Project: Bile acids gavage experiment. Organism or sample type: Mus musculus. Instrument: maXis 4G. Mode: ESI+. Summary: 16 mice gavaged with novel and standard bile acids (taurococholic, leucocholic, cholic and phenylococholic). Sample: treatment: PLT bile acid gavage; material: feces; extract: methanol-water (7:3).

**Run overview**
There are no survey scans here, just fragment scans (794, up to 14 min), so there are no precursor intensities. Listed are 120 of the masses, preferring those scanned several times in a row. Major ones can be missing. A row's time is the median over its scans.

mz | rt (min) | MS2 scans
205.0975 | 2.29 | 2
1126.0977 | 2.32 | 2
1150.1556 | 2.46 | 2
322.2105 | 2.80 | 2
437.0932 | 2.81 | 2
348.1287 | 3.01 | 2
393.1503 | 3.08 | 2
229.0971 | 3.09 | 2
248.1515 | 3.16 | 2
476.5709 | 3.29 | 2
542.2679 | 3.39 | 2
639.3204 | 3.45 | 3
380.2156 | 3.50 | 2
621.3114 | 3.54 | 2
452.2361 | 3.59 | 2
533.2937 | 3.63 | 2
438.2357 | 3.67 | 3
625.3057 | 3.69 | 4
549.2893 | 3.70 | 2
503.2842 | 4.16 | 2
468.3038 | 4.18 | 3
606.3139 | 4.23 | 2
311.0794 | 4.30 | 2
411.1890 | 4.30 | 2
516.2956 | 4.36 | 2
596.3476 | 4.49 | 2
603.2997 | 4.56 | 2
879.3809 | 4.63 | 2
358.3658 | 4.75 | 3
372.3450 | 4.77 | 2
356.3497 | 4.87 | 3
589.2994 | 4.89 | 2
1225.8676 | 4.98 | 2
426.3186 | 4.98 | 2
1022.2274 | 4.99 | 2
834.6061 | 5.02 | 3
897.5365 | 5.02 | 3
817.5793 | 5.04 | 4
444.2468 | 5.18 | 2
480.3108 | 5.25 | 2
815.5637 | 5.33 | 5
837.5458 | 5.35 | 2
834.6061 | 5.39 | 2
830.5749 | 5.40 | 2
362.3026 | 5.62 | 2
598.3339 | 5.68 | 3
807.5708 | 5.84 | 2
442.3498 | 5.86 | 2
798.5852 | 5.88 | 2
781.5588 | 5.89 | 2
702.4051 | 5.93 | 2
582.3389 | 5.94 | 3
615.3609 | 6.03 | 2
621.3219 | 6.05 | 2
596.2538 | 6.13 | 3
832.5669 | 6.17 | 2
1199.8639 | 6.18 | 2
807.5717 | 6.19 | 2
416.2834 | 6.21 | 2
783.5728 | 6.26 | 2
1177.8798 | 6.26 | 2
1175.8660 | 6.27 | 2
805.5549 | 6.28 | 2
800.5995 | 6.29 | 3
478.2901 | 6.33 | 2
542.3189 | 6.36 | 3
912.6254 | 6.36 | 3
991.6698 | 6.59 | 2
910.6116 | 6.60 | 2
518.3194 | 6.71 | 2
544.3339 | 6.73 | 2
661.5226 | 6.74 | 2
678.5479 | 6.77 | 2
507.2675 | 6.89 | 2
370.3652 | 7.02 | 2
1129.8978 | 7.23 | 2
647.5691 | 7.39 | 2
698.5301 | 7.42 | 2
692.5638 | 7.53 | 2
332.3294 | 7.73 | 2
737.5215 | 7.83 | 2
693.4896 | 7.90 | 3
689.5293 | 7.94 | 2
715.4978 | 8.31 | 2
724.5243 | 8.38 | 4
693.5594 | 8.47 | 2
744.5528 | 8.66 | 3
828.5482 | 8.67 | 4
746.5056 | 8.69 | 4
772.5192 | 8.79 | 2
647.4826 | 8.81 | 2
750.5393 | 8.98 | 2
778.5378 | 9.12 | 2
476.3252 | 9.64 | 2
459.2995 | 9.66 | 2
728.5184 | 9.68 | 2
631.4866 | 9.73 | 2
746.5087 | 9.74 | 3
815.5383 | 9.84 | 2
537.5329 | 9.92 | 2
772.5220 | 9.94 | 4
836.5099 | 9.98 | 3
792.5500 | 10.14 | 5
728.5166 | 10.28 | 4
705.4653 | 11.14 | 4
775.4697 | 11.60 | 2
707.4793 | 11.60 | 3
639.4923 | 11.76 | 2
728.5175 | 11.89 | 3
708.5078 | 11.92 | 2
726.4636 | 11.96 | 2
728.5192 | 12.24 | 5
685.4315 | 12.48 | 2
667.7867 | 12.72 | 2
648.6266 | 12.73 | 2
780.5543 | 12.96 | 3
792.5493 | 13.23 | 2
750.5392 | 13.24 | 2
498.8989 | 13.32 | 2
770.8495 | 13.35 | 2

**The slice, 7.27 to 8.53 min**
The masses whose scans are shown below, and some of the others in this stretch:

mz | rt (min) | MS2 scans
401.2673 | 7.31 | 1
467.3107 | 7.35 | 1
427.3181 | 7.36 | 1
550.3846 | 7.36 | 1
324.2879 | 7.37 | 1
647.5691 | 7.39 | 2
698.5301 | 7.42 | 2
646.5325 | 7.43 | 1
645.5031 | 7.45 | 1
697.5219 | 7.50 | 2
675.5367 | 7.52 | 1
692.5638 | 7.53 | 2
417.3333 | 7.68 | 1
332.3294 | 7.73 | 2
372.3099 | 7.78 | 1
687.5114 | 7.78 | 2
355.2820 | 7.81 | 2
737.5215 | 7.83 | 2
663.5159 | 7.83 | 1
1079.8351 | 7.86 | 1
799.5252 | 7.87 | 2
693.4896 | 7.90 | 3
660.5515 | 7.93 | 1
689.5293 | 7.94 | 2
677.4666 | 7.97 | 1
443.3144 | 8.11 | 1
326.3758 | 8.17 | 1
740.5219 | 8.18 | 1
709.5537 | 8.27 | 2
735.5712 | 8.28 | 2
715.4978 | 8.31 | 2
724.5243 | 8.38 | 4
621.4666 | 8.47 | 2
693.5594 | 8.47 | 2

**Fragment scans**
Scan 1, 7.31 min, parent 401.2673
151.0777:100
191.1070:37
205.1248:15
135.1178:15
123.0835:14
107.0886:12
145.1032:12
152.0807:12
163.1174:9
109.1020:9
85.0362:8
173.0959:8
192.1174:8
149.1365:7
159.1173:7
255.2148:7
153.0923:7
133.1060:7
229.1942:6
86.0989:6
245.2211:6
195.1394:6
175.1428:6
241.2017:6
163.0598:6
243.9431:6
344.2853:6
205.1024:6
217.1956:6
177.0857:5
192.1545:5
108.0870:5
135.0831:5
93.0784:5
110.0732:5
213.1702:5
Ion C25H37O4+, likely [M+H]+ of C25H36O4; structure open. Much of the strong signal is not assigned to this ion.

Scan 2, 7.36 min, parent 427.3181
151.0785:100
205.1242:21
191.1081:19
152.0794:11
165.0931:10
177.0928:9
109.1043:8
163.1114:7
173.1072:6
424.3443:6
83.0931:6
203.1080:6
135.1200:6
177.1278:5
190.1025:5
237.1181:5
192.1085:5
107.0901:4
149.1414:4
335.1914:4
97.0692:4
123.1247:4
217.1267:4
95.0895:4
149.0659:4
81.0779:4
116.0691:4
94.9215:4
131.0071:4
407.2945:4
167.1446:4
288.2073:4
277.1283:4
Ion formula probably C28H43O3+. Much of the strong signal is not assigned to this ion.

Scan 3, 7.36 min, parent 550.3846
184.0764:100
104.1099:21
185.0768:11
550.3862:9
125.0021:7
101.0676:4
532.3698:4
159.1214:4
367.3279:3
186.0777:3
Lipid LPC 20:1 (C28H56NO7P, [M+H]+); chains and positions are not fixed. A better scan would help confirm this.
Fragment ions:
- m/z 550.3862 C28H57NO7P+ (precursor)
- m/z 184.0764 C12H10NO+

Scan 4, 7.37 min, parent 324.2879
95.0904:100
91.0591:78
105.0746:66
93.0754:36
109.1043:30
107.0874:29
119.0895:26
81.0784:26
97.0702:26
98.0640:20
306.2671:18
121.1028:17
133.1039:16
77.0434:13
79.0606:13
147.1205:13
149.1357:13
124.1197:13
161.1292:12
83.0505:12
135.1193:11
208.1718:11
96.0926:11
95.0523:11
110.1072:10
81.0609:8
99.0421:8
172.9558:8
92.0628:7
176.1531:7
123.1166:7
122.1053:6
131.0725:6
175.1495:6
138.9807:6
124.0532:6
Composition C20H38NO2+; not identified further. Much of the strong signal is not assigned to this ion.

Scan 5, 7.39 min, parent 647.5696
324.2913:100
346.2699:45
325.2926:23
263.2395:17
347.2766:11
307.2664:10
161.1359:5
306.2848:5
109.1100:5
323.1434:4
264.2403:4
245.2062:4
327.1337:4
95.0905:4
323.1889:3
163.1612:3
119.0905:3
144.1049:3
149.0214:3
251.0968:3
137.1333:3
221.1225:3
Ion formula probably C40H75N2O4+. A better scan would help confirm this.
Fragment ions:
- m/z 347.2766 C26H35+
- m/z 324.2913 C20H38NO2+
- m/z 263.2395 C18H31O+

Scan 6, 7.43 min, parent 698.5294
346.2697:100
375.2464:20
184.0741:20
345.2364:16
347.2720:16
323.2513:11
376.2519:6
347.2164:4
Candidate ion formulas, none certain: C36H77NO9P+ 0.21. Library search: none.

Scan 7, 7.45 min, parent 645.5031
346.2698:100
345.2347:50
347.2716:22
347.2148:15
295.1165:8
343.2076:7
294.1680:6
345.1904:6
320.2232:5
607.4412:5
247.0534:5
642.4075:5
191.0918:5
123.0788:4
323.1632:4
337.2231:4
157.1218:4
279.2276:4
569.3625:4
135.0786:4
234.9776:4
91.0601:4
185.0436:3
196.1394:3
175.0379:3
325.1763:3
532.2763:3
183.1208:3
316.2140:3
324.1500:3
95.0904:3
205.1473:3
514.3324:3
Candidate ion formulas, none certain: C35H69N2O8+ 0.24. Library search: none.

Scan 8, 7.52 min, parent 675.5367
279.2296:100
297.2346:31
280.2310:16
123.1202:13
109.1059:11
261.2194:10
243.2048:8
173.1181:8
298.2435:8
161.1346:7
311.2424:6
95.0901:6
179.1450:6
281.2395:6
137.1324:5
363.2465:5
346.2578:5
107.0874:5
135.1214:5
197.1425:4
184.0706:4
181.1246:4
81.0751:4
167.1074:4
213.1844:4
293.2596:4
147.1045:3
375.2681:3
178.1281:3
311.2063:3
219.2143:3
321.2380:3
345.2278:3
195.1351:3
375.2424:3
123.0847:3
Ion formula probably C37H76N2O6P+. A better scan would help confirm this.

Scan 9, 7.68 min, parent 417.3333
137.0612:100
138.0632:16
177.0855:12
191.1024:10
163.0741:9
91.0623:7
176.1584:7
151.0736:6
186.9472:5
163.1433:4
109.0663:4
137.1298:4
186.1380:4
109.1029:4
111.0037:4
Ion formula probably C27H45O3+.
Fragment ions:
- m/z 137.0612 C8H9O2+
- m/z 109.0663 C7H9O+

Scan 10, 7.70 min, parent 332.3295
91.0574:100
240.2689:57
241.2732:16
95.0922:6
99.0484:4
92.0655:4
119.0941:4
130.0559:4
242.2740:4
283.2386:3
Composition C23H42N+; not identified further. A better scan would help confirm this. Much of the strong signal is not assigned to this ion.

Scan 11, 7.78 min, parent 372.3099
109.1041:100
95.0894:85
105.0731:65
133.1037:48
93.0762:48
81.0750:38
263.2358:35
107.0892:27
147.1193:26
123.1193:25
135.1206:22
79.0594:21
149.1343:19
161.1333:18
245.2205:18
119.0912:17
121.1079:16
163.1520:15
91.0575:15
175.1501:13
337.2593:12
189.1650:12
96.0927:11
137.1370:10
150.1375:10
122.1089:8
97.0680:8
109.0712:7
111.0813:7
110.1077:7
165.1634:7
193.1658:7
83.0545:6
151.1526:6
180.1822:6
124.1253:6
Composition C21H42NO4+; not identified further. Much of the strong signal is not assigned to this ion.

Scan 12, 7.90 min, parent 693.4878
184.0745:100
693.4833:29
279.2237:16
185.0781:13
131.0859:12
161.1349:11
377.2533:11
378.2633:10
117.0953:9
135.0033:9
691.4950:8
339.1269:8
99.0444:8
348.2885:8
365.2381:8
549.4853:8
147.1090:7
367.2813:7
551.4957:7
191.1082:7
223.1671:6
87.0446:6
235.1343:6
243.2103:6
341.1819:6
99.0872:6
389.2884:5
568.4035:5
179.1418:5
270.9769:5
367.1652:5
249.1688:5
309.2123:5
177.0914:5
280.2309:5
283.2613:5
Fragments with one fitting formula: 131.0859 C10H11+, 87.0446 C4H7O2+. No confident formula. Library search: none.

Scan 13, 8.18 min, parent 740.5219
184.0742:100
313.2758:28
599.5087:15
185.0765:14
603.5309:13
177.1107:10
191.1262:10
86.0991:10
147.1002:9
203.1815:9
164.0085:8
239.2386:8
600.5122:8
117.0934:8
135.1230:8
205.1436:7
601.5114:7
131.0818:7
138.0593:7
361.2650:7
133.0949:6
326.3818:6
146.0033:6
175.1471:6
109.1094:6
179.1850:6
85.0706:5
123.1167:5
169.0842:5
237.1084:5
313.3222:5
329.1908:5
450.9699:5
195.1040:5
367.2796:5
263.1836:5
Ion formula probably C41H75NO8P+.
Fragment ions:
- m/z 600.5122 C35H71NO4P+
- m/z 599.5087 C39H67O4+
- m/z 313.2758 C19H37O3+
- m/z 263.1836 C13H27O5+
- m/z 239.2386 C16H31O+
- m/z 205.1436 C10H21O4+
- m/z 184.0742 C5H15NO4P+
- m/z 175.1471 C13H19+
- m/z 123.1167 C9H15+

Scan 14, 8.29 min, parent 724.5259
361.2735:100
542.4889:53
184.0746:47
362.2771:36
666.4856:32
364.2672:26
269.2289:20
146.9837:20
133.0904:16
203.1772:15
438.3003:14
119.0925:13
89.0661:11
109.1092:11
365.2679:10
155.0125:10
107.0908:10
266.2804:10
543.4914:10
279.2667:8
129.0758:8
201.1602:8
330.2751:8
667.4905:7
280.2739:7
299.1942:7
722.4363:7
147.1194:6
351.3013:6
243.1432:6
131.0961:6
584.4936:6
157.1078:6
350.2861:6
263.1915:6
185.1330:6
Composition C41H75NO7P+; not identified further.
Fragment ions:
- m/z 666.4856 C38H69NO6P+
- m/z 438.3003 C21H45NO6P+
- m/z 361.2735 C23H37O3+
- m/z 351.3013 C19H44O3P+
- m/z 350.2861 C25H36N+
- m/z 279.2667 C19H35O+
- m/z 269.2289 C20H29+
- m/z 185.1330 C14H17+
- m/z 146.9837 C4H4O4P+

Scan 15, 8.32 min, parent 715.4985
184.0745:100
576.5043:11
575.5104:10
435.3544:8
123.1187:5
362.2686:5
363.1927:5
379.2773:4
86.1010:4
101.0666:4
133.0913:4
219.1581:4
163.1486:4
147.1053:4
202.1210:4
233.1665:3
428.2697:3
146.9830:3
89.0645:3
Ion C38H72N2O8P+, likely [M+NH4]+ of C38H68NO8P; structure open.
Fragment ions:
- m/z 362.2686 C22H36NO3+
- m/z 219.1581 C11H23O4+
- m/z 163.1486 C12H19+

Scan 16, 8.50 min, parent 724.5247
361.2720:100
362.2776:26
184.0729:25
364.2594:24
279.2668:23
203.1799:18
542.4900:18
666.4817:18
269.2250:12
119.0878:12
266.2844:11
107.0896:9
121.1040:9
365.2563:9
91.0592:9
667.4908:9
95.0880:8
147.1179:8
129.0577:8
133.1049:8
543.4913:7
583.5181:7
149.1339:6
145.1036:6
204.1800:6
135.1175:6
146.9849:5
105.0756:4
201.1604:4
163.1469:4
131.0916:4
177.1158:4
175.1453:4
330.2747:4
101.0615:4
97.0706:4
Composition C41H75NO7P+; not identified further. Class: Glycerophospholipids.
Fragment ions:
- m/z 666.4817 C38H69NO6P+
- m/z 364.2594 C18H39NO4P+
- m/z 361.2720 C23H37O3+
- m/z 279.2668 C19H35O+
- m/z 269.2250 C20H29+
- m/z 266.2844 C18H36N+
- m/z 203.1799 C15H23+
- m/z 184.0729 C5H15NO4P+
- m/z 149.1339 C11H17+
- m/z 147.1179 C11H15+
- m/z 146.9849 C4H4O4P+
- m/z 135.1175 C10H15+

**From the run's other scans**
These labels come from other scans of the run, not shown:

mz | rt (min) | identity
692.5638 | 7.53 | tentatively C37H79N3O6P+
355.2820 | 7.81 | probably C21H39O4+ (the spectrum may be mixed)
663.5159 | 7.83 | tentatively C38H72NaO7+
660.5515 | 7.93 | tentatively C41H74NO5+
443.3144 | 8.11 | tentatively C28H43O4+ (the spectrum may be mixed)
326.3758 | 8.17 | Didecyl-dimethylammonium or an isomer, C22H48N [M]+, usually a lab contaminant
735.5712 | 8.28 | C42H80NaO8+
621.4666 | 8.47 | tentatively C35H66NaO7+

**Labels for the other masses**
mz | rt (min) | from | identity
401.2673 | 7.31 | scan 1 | probably C25H36O4 [M+H]+ (the spectrum may be mixed)
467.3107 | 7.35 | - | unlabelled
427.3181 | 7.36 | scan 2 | tentatively C28H43O3+ (the spectrum may be mixed)
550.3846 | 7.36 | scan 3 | likely LPC 20:1, C28H56NO7P [M+H]+
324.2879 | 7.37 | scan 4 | probably C20H38NO2+ (the spectrum may be mixed)
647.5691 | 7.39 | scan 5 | tentatively C40H75N2O4+
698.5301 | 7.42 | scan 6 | unlabelled
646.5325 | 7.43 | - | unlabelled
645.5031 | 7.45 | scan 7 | unlabelled
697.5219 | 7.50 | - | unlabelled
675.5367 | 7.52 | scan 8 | tentatively C37H76N2O6P+
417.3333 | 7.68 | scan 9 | tentatively C27H45O3+
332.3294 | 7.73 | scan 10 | probably C23H42N+ (the spectrum may be mixed)
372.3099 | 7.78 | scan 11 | probably C21H42NO4+ (the spectrum may be mixed)
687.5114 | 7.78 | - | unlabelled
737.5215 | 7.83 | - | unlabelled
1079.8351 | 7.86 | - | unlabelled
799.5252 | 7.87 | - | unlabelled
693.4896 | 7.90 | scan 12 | unlabelled
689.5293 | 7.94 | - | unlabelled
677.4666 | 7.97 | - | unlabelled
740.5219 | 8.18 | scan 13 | tentatively C41H75NO8P+
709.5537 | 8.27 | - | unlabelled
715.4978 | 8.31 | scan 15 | probably C38H68NO8P [M+NH4]+
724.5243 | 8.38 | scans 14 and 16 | C41H75NO7P+
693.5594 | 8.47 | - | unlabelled